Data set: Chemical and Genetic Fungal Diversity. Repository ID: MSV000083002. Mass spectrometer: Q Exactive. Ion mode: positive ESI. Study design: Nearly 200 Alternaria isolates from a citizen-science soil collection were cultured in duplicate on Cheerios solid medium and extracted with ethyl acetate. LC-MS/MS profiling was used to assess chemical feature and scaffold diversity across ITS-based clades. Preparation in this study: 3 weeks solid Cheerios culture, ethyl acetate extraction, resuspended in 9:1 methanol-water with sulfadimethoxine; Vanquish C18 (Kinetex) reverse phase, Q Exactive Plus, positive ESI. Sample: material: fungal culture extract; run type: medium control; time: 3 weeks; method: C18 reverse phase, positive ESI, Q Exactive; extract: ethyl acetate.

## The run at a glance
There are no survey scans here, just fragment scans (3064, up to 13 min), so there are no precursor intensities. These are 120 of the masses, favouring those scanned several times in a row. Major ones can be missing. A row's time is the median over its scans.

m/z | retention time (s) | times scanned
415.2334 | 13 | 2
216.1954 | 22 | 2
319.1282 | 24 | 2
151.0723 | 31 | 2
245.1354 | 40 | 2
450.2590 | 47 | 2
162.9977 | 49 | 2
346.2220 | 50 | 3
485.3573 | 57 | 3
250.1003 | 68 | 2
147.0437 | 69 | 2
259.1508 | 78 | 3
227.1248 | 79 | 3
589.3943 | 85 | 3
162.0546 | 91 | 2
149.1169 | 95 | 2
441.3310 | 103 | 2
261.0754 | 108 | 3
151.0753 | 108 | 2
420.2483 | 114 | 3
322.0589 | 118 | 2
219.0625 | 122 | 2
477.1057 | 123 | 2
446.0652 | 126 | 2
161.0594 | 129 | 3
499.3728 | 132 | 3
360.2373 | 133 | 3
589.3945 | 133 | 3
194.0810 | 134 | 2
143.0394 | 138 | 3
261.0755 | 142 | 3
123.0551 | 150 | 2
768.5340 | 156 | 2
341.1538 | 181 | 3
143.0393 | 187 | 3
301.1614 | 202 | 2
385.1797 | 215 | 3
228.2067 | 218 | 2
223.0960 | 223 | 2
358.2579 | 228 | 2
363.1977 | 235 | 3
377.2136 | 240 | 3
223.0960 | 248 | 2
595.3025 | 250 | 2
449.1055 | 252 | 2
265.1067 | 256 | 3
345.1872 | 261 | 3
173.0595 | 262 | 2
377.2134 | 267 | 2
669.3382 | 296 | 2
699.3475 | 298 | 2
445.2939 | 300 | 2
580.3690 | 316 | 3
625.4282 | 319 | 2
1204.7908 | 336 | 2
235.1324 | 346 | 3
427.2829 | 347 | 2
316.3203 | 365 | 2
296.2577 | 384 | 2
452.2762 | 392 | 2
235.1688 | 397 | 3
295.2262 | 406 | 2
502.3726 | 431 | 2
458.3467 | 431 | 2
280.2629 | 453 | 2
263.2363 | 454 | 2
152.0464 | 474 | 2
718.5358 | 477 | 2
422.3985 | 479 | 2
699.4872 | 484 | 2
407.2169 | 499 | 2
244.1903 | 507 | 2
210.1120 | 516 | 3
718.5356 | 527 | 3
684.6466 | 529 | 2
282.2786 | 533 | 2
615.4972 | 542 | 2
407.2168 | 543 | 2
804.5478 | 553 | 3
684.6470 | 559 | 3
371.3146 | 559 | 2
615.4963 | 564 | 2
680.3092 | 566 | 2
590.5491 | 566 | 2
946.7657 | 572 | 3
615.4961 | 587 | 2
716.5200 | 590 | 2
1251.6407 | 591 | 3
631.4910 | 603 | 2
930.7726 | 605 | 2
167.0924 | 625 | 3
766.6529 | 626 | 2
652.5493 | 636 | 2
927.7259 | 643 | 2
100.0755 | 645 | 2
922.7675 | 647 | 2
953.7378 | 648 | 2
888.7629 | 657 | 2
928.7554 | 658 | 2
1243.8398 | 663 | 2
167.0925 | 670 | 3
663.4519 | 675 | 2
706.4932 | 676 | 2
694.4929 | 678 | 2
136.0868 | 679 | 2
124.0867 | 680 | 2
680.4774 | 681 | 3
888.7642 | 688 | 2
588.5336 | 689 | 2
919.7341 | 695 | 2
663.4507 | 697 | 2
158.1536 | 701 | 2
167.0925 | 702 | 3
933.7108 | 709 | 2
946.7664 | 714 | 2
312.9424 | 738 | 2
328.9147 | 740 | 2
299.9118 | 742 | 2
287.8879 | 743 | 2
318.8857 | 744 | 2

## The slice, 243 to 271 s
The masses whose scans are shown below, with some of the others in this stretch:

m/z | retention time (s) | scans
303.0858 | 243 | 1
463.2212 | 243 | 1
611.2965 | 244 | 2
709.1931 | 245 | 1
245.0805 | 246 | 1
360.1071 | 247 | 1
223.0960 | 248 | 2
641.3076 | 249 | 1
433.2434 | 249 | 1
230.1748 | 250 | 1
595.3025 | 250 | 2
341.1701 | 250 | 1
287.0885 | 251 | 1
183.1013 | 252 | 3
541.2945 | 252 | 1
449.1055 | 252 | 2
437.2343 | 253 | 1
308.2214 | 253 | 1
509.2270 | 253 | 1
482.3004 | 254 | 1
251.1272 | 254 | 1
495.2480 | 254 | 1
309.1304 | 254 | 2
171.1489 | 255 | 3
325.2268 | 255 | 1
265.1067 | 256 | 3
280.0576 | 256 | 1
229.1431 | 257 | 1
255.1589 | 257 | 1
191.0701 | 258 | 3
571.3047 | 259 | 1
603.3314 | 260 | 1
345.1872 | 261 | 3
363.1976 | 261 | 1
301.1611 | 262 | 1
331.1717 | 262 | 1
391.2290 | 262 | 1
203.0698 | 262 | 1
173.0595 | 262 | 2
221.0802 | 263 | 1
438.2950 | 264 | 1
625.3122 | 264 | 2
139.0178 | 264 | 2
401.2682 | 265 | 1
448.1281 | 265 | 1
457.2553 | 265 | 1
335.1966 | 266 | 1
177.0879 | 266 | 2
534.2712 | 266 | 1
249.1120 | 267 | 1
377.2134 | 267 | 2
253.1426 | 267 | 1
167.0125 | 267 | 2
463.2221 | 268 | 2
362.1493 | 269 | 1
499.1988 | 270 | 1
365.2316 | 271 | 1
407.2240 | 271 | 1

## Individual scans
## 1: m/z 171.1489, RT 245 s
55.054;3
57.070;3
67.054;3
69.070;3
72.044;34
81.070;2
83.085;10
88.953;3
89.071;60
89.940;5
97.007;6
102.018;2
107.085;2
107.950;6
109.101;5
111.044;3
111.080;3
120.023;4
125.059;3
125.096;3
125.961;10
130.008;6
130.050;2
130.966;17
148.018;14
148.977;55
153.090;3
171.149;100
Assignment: Tentatively 3-Cyclohexyl-1,1-dimethylurea, CN(C)C(=O)NC1CCCCC1 (C9H18N2O, [M+H]+). Estimated probability 0.58.
Fragment ions: 55.054 C4H7+; 57.070 C4H9+; 67.054 C5H7+; 69.070 C5H9+; 72.044 C3H6NO+ loss of C6H13N; 83.085 C6H11+ loss of C3H8N2O; 89.071 C3H9N2O+ loss of C6H10; 109.101 C8H13+ loss of CH6N2O; 111.080 C7H11O+ loss of C2H8N2; 125.096 C8H13O+ loss of CH6N2; 171.149 C9H19N2O+ (precursor)
Structure candidates for C9H18N2O [M+H]+, most likely first: 3-Cyclohexyl-1,1-dimethylurea, CN(C)C(=O)NC1CCCCC1, p=58%; other, p=42%

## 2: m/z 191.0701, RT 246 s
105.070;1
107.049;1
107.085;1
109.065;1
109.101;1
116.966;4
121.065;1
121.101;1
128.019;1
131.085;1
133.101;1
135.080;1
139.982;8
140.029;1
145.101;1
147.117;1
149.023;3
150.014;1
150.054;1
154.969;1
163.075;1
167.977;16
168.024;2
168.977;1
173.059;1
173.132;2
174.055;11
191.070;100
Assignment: Composition C11H11O3+; not identified further. A better scan would help confirm this.

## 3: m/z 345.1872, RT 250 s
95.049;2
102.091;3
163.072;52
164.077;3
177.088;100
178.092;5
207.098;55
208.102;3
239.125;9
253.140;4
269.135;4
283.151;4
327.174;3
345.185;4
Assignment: Composition C13H25N6O5+; not identified further. Another ion of the same compound would help confirm this. Estimated probability 0.90.
Fragment ions: 163.072 C6H7N6+; 177.088 C7H9N6+; 239.125 C9H15N6O2+; 269.135 C10H17N6O3+ loss of C3H8O2; 345.185 C13H25N6O5+ (precursor)

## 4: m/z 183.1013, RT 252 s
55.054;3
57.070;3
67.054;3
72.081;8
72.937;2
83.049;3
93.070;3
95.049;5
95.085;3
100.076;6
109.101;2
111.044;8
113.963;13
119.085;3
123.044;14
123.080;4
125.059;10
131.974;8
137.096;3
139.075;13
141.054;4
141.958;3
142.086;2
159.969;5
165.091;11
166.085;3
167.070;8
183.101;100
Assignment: Ion C10H15O3+, likely [M+H]+ of C10H14O3; structure open. Estimated probability 0.87.
Fragment ions: 55.054 C4H7+; 57.070 C4H9+; 67.054 C5H7+; 83.049 C5H7O+; 93.070 C7H9+ loss of C3H6O3; 95.049 C6H7O+ loss of C4H8O2; 95.085 C7H11+ loss of C3H4O3; 109.101 C8H13+ loss of C2H2O3; 111.044 C6H7O2+ loss of C4H8O; 119.085 C9H11+ loss of CH2O2 + H2O; 123.044 C7H7O2+ loss of C3H8O; 123.080 C8H11O+ loss of C2H4O2; 125.059 C7H9O2+ loss of C3H6O; 137.096 C9H13O+ loss of CH2O2; 139.075 C8H11O2+ loss of C2H4O; 141.054 C7H9O3+ loss of C3H6; 165.091 C10H13O2+ loss of H2O; 167.070 C9H11O3+ loss of CH4; 183.101 C10H15O3+ (precursor)

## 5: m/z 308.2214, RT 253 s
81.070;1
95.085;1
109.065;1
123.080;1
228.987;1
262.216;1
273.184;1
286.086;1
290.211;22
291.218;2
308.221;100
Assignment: Ion C18H30NO3+, likely [M+H]+ of C18H29NO3; structure open. Estimated probability 0.98.
Fragment ions: 262.216 C17H28NO+ loss of CH2O2; 290.211 C18H28NO2+ loss of H2O; 308.221 C18H30NO3+ (precursor)
Structure candidates for C18H29NO3 [M+H]+, most likely first: 1-hydroxy-12-(5-hydroxy-6-methylpyridin-2-yl)dodecan-6-one, Cc1nc(CCCCCCC(=O)CCCCCO)ccc1O, p=6%; 12-(4-hydroxyanilino)dodecanoic acid, O=C(O)CCCCCCCCCCCNc1ccc(O)cc1, p=4%; O=C(O)CC1(CN2CC3(CCCCC3)CC2=O)CCCCC1, p=3%; other, p=87%

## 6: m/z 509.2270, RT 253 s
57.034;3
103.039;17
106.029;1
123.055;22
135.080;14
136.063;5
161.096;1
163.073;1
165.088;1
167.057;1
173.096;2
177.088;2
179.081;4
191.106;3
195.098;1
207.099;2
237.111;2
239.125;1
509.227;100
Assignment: Tentative composition C28H33N2O7+. Estimated probability 0.61.
Fragment ions: 57.034 C3H5O+; 103.039 C4H7O3+; 106.029 C6H4NO+; 123.055 C6H7N2O+; 135.080 C9H11O+; 136.063 C7H8N2O+•; 161.096 C11H13O+; 173.096 C12H13O+; 179.081 C9H11N2O2+; 191.106 C12H15O2+; 237.111 C13H17O4+; 509.227 C28H33N2O7+ (precursor)
Structure candidates for C28H33N2O7 [M]+, most likely first: CC(C)(c1ccc(OCC(O)COC=O)cc1)c1ccc(OCC(O)C[n+]2cccc(C(N)=O)c2)cc1 (in silico), p=18%; other, p=82%

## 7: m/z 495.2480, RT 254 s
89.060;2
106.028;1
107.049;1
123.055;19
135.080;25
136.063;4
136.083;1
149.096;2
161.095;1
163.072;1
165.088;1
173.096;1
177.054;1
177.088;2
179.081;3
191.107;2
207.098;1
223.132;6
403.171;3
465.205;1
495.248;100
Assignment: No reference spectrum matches. No formula scored well. By mass alone: 149.096 C10H13O+, 135.080 C9H11O+, 123.055 C6H7N2O+, 107.049 C7H7O+, 89.060 C4H9O2+.

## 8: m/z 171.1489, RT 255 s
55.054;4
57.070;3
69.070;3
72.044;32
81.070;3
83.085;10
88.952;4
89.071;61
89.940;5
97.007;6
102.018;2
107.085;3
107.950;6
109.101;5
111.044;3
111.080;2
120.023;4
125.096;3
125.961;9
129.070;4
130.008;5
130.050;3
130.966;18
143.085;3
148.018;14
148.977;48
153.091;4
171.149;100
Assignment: Tentatively 3-Cyclohexyl-1,1-dimethylurea, CN(C)C(=O)NC1CCCCC1 (C9H18N2O, [M+H]+). Estimated probability 0.58.
Fragment ions: 55.054 C4H7+; 57.070 C4H9+; 69.070 C5H9+; 72.044 C3H6NO+ loss of C6H13N; 81.070 C6H9+ loss of C3H10N2O; 83.085 C6H11+ loss of C3H8N2O; 89.071 C3H9N2O+ loss of C6H10; 107.085 C8H11+; 109.101 C8H13+ loss of CH6N2O; 125.096 C8H13O+ loss of CH6N2; 171.149 C9H19N2O+ (precursor)
Structure candidates for C9H18N2O [M+H]+, most likely first: 3-Cyclohexyl-1,1-dimethylurea, CN(C)C(=O)NC1CCCCC1, p=58%; other, p=42%

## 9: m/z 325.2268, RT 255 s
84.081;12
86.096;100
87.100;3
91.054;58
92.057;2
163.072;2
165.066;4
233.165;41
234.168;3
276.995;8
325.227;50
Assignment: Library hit: Denatonium; C21H29N2O; [M]+; Cc1cccc(C)c1NC(=O)C[N+](CC)(CC)Cc1ccccc1.
Fragment ions: 84.081 C5H10N+; 86.096 C5H12N+; 91.054 C7H7+ benzyl/tropylium; 233.165 C14H21N2O+ loss of C7H8; 325.227 C21H29N2O+ (precursor)

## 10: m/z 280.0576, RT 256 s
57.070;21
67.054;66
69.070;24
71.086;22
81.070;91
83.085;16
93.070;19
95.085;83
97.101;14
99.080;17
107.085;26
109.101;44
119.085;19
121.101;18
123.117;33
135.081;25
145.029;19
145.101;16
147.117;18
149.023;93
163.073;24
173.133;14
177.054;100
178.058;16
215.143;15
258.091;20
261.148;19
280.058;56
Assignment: Composition C14H11NNaO4+; not identified further. Another ion of the same compound would help confirm this.

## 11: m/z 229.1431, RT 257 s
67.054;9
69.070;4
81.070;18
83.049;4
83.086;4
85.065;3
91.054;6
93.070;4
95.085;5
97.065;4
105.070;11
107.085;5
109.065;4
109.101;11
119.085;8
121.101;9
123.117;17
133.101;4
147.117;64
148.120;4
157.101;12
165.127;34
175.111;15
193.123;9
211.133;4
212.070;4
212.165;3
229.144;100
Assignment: [M+H]+ of C12H20O4. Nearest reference: FA 12:2;O2; the fit is partial.
Fragment ions: 67.054 C5H7+; 69.070 C5H9+; 81.070 C6H9+; 83.049 C5H7O+; 83.086 C6H11+; 85.065 C5H9O+; 91.054 C7H7+; 93.070 C7H9+; 95.085 C7H11+; 97.065 C6H9O+; 105.070 C8H9+; 107.085 C8H11+; 109.065 C7H9O+; 109.101 C8H13+; 119.085 C9H11+; 121.101 C9H13+; 123.117 C9H15+; 133.101 C10H13+; 147.117 C11H15+; 157.101 C12H13+; 165.127 C11H17O+ loss of CH2O2 + H2O; 175.111 C12H15O+ loss of 3 H2O; 193.123 C12H17O2+ loss of 2 H2O; 229.144 C12H21O4+ (precursor)

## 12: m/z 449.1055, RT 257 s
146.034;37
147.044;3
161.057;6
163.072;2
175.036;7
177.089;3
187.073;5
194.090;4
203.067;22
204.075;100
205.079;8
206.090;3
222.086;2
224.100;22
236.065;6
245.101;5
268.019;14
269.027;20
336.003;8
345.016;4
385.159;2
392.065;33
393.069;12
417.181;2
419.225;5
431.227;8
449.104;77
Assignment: Tentative composition C20H26NaO6S2+. A better scan would help confirm this. Estimated probability 0.72.
Fragment ions: 146.034 C7H7NaO2+•; 161.057 C8H10NaO2+; 175.036 C8H8NaO3+; 187.073 C10H12NaO2+; 203.067 C10H12NaO3+; 204.075 C10H13NaO3+•; 245.101 C11H17O6+; 268.019 C10H13NaO3S2+•; 269.027 C10H14NaO3S2+; 449.104 C20H26NaO6S2+ (precursor)

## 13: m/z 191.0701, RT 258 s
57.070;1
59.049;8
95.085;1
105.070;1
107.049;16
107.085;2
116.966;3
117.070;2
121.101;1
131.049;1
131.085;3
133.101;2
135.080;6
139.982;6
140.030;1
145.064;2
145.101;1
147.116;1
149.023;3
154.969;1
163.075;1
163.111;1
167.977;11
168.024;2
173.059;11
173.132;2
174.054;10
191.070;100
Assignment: Composition C11H11O3+; not identified further. Possibly formed in the source. Estimated probability 0.93.
Fragment ions: 59.049 C3H7O+; 105.070 C8H9+ loss of C3H2O3; 107.049 C7H7O+ loss of C4H4O2; 107.085 C8H11+ loss of C3O3; 117.070 C9H9+ loss of C2H2O3; 131.049 C9H7O+ loss of C2H4O2; 135.080 C9H11O+ loss of C2O2; 145.064 C10H9O+ loss of CH2O2; 149.023 C8H5O3+ loss of C3H6; 163.075 C10H11O2+ loss of CO; 173.059 C11H9O2+ loss of H2O; 191.070 C11H11O3+ (precursor)

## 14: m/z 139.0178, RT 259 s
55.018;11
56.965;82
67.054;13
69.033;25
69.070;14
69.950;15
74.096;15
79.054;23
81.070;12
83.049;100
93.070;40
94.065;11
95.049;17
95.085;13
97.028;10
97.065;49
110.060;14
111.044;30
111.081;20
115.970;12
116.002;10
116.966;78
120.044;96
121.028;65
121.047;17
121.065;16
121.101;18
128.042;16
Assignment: Likely calcium adduct ion: CaC4H7N2O+. A better scan would help confirm this. Estimated probability 0.77.

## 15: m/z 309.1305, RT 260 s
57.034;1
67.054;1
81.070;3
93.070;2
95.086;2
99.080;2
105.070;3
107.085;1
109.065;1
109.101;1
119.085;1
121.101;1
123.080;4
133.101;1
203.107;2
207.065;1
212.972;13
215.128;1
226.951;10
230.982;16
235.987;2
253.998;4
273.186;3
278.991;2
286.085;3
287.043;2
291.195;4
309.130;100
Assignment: Tentative composition C14H22NaO6+. A better scan would help confirm this.

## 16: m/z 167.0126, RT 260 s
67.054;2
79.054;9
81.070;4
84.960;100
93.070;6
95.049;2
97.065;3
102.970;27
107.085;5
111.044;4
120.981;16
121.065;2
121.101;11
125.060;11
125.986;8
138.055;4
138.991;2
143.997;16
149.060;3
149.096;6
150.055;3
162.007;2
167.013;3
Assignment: Reads as inorganic or metal-containing ion. Estimated probability 0.80.

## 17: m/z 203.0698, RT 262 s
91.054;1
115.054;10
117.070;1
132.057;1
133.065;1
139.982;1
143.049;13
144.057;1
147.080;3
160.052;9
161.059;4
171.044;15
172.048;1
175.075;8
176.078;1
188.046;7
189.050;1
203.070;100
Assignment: Composition C12H11O3+; not identified further. Estimated probability 1.00.
Fragment ions: 91.054 C7H7+; 115.054 C9H7+ loss of C3H4O3; 117.070 C9H9+ loss of C3H2O3; 133.065 C9H9O+ loss of C3H2O2; 143.049 C10H7O+ loss of C2H4O2; 147.080 C10H11O+ loss of C2O2; 160.052 C10H8O2+•; 161.059 C10H9O2+ loss of C2H2O; 171.044 C11H7O2+ loss of CH4O; 175.075 C11H11O2+ loss of CO; 188.046 C11H8O3+•; 203.070 C12H11O3+ (precursor)

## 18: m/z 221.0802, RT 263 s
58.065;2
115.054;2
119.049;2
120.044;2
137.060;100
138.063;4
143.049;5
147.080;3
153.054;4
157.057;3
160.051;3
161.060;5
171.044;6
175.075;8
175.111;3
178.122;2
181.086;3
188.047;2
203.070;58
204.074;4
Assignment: Likely Feruperic acid, COc1cc(C=CC=CC(=O)O)ccc1O or a close isomer (C12H12O4, [M+H]+). Estimated probability 0.71.
Fragment ions: 137.060 C8H9O2+ loss of C4H4O2; 143.049 C10H7O+ loss of C2H6O3; 161.060 C10H9O2+ loss of C2H4O2; 171.044 C11H7O2+; 175.075 C11H11O2+ loss of CH2O2; 203.070 C12H11O3+ loss of H2O
Structure candidates for C12H12O4 [M+H]+, most likely first: Feruperic acid, COc1cc(C=CC=CC(=O)O)ccc1O, p=43%; other, p=57%

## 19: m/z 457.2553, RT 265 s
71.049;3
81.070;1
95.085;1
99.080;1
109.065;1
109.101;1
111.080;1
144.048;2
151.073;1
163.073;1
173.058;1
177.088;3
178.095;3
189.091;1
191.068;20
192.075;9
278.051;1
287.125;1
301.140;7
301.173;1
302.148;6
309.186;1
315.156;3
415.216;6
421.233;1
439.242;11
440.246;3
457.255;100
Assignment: Ion C25H38NaO6+, likely [M+Na]+ of C25H38O6; structure open. Estimated probability 0.93.
Fragment ions: 71.049 C4H7O+; 81.070 C6H9+; 95.085 C7H11+; 99.080 C6H11O+; 109.101 C8H13+; 111.080 C7H11O+; 163.073 C8H12NaO2+; 173.058 C9H10NaO2+; 177.088 C9H14NaO2+; 189.091 C12H13O2+; 191.068 C9H12NaO3+; 287.125 C15H20NaO4+; 301.140 C16H22NaO4+; 302.148 C16H23NaO4+•; 315.156 C17H24NaO4+; 457.255 C25H38NaO6+ (precursor)

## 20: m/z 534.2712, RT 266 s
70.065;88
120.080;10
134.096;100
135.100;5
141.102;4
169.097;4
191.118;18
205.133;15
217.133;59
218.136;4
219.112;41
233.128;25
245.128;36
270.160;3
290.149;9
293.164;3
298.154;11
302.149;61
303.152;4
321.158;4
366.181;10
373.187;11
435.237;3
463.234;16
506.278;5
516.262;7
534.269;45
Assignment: Ion C29H36N5O5+, likely [M+H]+ of C29H35N5O5; structure open. Estimated probability 1.00.
Fragment ions: 70.065 C4H8N+; 120.080 C8H10N+; 134.096 C9H12N+; 141.102 C7H13N2O+; 191.118 C11H15N2O+; 205.133 C12H17N2O+; 217.133 C13H17N2O+; 219.112 C12H15N2O2+; 233.128 C13H17N2O2+; 245.128 C14H17N2O2+; 290.149 C15H20N3O3+; 298.154 C17H20N3O2+; 302.149 C16H20N3O3+; 366.181 C21H24N3O3+; 373.187 C19H25N4O4+; 463.234 C26H31N4O4+ loss of C3H5NO; 534.269 C29H36N5O5+ (precursor)
Structure candidates for C29H35N5O5 [M+H]+, most likely first: CC1NC(=O)C(Cc2ccccc2)N(C)C(=O)CNC(=O)C(Cc2ccccc2)NC(=O)C2CCCN2C1=O (in silico), p=20%; other, p=80%

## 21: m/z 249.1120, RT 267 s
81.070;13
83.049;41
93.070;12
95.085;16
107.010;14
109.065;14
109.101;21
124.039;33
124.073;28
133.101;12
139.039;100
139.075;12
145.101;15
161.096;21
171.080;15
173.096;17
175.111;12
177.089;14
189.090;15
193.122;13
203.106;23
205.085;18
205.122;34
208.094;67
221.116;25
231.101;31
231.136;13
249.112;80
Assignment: Composition C14H17O4+; not identified further. Estimated probability 1.00.
Fragment ions: 81.070 C6H9+; 83.049 C5H7O+; 93.070 C7H9+; 95.085 C7H11+; 109.065 C7H9O+; 109.101 C8H13+; 133.101 C10H13+; 139.039 C7H7O3+; 139.075 C8H11O2+; 145.101 C11H13+; 161.096 C11H13O+ loss of C3H4O3; 171.080 C12H11O+ loss of C2H6O3; 173.096 C12H13O+ loss of C2H4O3; 175.111 C12H15O+ loss of C2H2O3; 189.090 C12H13O2+ loss of C2H4O2; 193.122 C12H17O2+ loss of C2O2; 203.106 C13H15O2+ loss of CH2O2; 205.085 C12H13O3+ loss of C2H4O; 205.122 C13H17O2+ loss of CO2; 221.116 C13H17O3+ loss of CO; 231.101 C14H15O3+ loss of H2O; 249.112 C14H17O4+ (precursor)

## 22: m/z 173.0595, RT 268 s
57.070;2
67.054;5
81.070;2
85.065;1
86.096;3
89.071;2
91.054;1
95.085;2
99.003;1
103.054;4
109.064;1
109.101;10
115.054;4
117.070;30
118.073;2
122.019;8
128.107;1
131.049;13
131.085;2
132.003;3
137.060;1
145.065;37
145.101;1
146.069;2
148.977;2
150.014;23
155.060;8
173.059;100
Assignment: Composition C11H9O2+; not identified further. Estimated probability 1.00.
Fragment ions: 103.054 C8H7+ loss of C3H2O2; 115.054 C9H7+ loss of C2H2O2; 117.070 C9H9+ loss of C2O2; 131.049 C9H7O+ loss of C2H2O; 145.065 C10H9O+ loss of CO; 173.059 C11H9O2+ (precursor)

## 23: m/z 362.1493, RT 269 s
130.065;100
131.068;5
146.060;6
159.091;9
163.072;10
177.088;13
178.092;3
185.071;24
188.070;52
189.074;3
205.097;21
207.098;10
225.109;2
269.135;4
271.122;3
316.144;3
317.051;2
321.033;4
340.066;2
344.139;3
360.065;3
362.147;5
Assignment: Formula C21H19N3O3, ion [M+H]+. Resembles Indole-3-acetyl-L-tryptophan (O=C(Cc1c[nH]c2ccccc12)NC(Cc1c[nH]c2ccccc12)C(=O)O) but not peak for peak; possibly an isomer.
Fragment ions: 130.065 C9H8N+; 146.060 C9H8NO+; 159.091 C10H11N2+; 185.071 C11H9N2O+; 188.070 C11H10NO2+; 205.097 C11H13N2O2+; 271.122 C19H15N2+ loss of C2H5NO3; 316.144 C20H18N3O+ loss of CH2O2; 344.139 C21H18N3O2+ loss of H2O; 362.147 C21H20N3O3+ (precursor)

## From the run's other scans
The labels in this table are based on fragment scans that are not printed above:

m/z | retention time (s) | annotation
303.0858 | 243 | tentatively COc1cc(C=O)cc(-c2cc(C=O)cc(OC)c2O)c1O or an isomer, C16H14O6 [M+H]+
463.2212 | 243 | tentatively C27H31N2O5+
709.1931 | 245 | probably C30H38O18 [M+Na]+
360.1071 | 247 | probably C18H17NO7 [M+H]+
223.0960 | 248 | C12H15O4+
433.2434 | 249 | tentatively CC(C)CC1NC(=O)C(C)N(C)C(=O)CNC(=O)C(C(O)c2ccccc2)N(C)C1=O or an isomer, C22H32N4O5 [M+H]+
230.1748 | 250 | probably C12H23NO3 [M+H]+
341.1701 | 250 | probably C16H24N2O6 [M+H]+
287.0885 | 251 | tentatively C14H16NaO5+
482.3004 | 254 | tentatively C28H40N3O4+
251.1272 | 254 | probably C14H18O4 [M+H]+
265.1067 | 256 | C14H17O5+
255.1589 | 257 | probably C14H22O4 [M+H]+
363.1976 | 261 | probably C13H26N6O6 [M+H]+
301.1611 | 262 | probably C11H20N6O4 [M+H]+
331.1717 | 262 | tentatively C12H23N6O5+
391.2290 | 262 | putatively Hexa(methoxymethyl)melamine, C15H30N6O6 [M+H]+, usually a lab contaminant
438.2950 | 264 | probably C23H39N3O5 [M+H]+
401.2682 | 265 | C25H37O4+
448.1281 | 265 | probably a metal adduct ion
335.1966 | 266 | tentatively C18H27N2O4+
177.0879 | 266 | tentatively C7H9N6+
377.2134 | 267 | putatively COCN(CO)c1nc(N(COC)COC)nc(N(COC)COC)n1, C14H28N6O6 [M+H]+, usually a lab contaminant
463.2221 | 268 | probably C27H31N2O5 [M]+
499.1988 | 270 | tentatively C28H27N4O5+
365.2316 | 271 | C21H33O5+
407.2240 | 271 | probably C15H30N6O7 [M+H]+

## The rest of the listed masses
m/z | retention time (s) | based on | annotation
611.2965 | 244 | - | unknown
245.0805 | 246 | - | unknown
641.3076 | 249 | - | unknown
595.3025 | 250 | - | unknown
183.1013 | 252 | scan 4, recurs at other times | probably C10H14O3 [M+H]+ (perhaps background, or a peak's tail)
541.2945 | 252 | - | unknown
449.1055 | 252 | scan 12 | tentatively C20H26NaO6S2+
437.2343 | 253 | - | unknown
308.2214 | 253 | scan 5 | probably C18H29NO3 [M+H]+
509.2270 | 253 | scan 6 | tentatively C28H33N2O7+
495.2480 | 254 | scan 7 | unknown
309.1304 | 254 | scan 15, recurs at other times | tentatively C14H22NaO6+ (perhaps background, or a peak's tail)
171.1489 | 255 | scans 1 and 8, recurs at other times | tentatively 3-Cyclohexyl-1,1-dimethylurea, C9H18N2O [M+H]+ (perhaps background, or a peak's tail)
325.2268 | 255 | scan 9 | putatively Denatonium, C21H29N2O [M]+, usually a lab contaminant
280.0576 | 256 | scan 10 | probably C14H11NNaO4+
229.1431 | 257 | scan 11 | tentatively FA 12:2;O2 or an isomer, C12H20O4 [M+H]+
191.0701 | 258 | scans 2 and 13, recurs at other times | probably C11H11O3+ (perhaps background, or a peak's tail)
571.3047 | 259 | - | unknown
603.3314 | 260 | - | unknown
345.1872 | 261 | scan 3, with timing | probably [M+H-H2O]+ of the molecule that gives 363.1976 (C13H26N6O6)
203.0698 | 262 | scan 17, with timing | probably [M+H-H2O]+ of the molecule that gives 221.0802 (likely Feruperic acid or an isomer)
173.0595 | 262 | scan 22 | C11H9O2+
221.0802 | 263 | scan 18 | likely Feruperic acid or an isomer, C12H12O4 [M+H]+
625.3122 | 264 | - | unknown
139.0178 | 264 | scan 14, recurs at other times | probably a calcium adduct ion (perhaps background, or a peak's tail)
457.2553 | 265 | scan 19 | probably C25H38O6 [M+Na]+
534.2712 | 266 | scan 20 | probably C29H35N5O5 [M+H]+
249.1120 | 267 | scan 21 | C14H17O4+
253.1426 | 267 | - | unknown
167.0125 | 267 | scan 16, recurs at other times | probably an inorganic or metal-containing ion (perhaps background, or a peak's tail)
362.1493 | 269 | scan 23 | tentatively Indole-3-acetyl-L-tryptophan or an isomer, C21H19N3O3 [M+H]+

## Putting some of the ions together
- At 261 s, 2 masses probably come from one molecule, C13H26N6O6: 363.1976 [M+H]+ and 345.1872 [M+H-H2O]+.
- At 263 s, 2 masses probably come from one molecule, likely Feruperic acid or an isomer (C12H12O4): 221.0802 [M+H]+ and 203.0698 [M+H-H2O]+.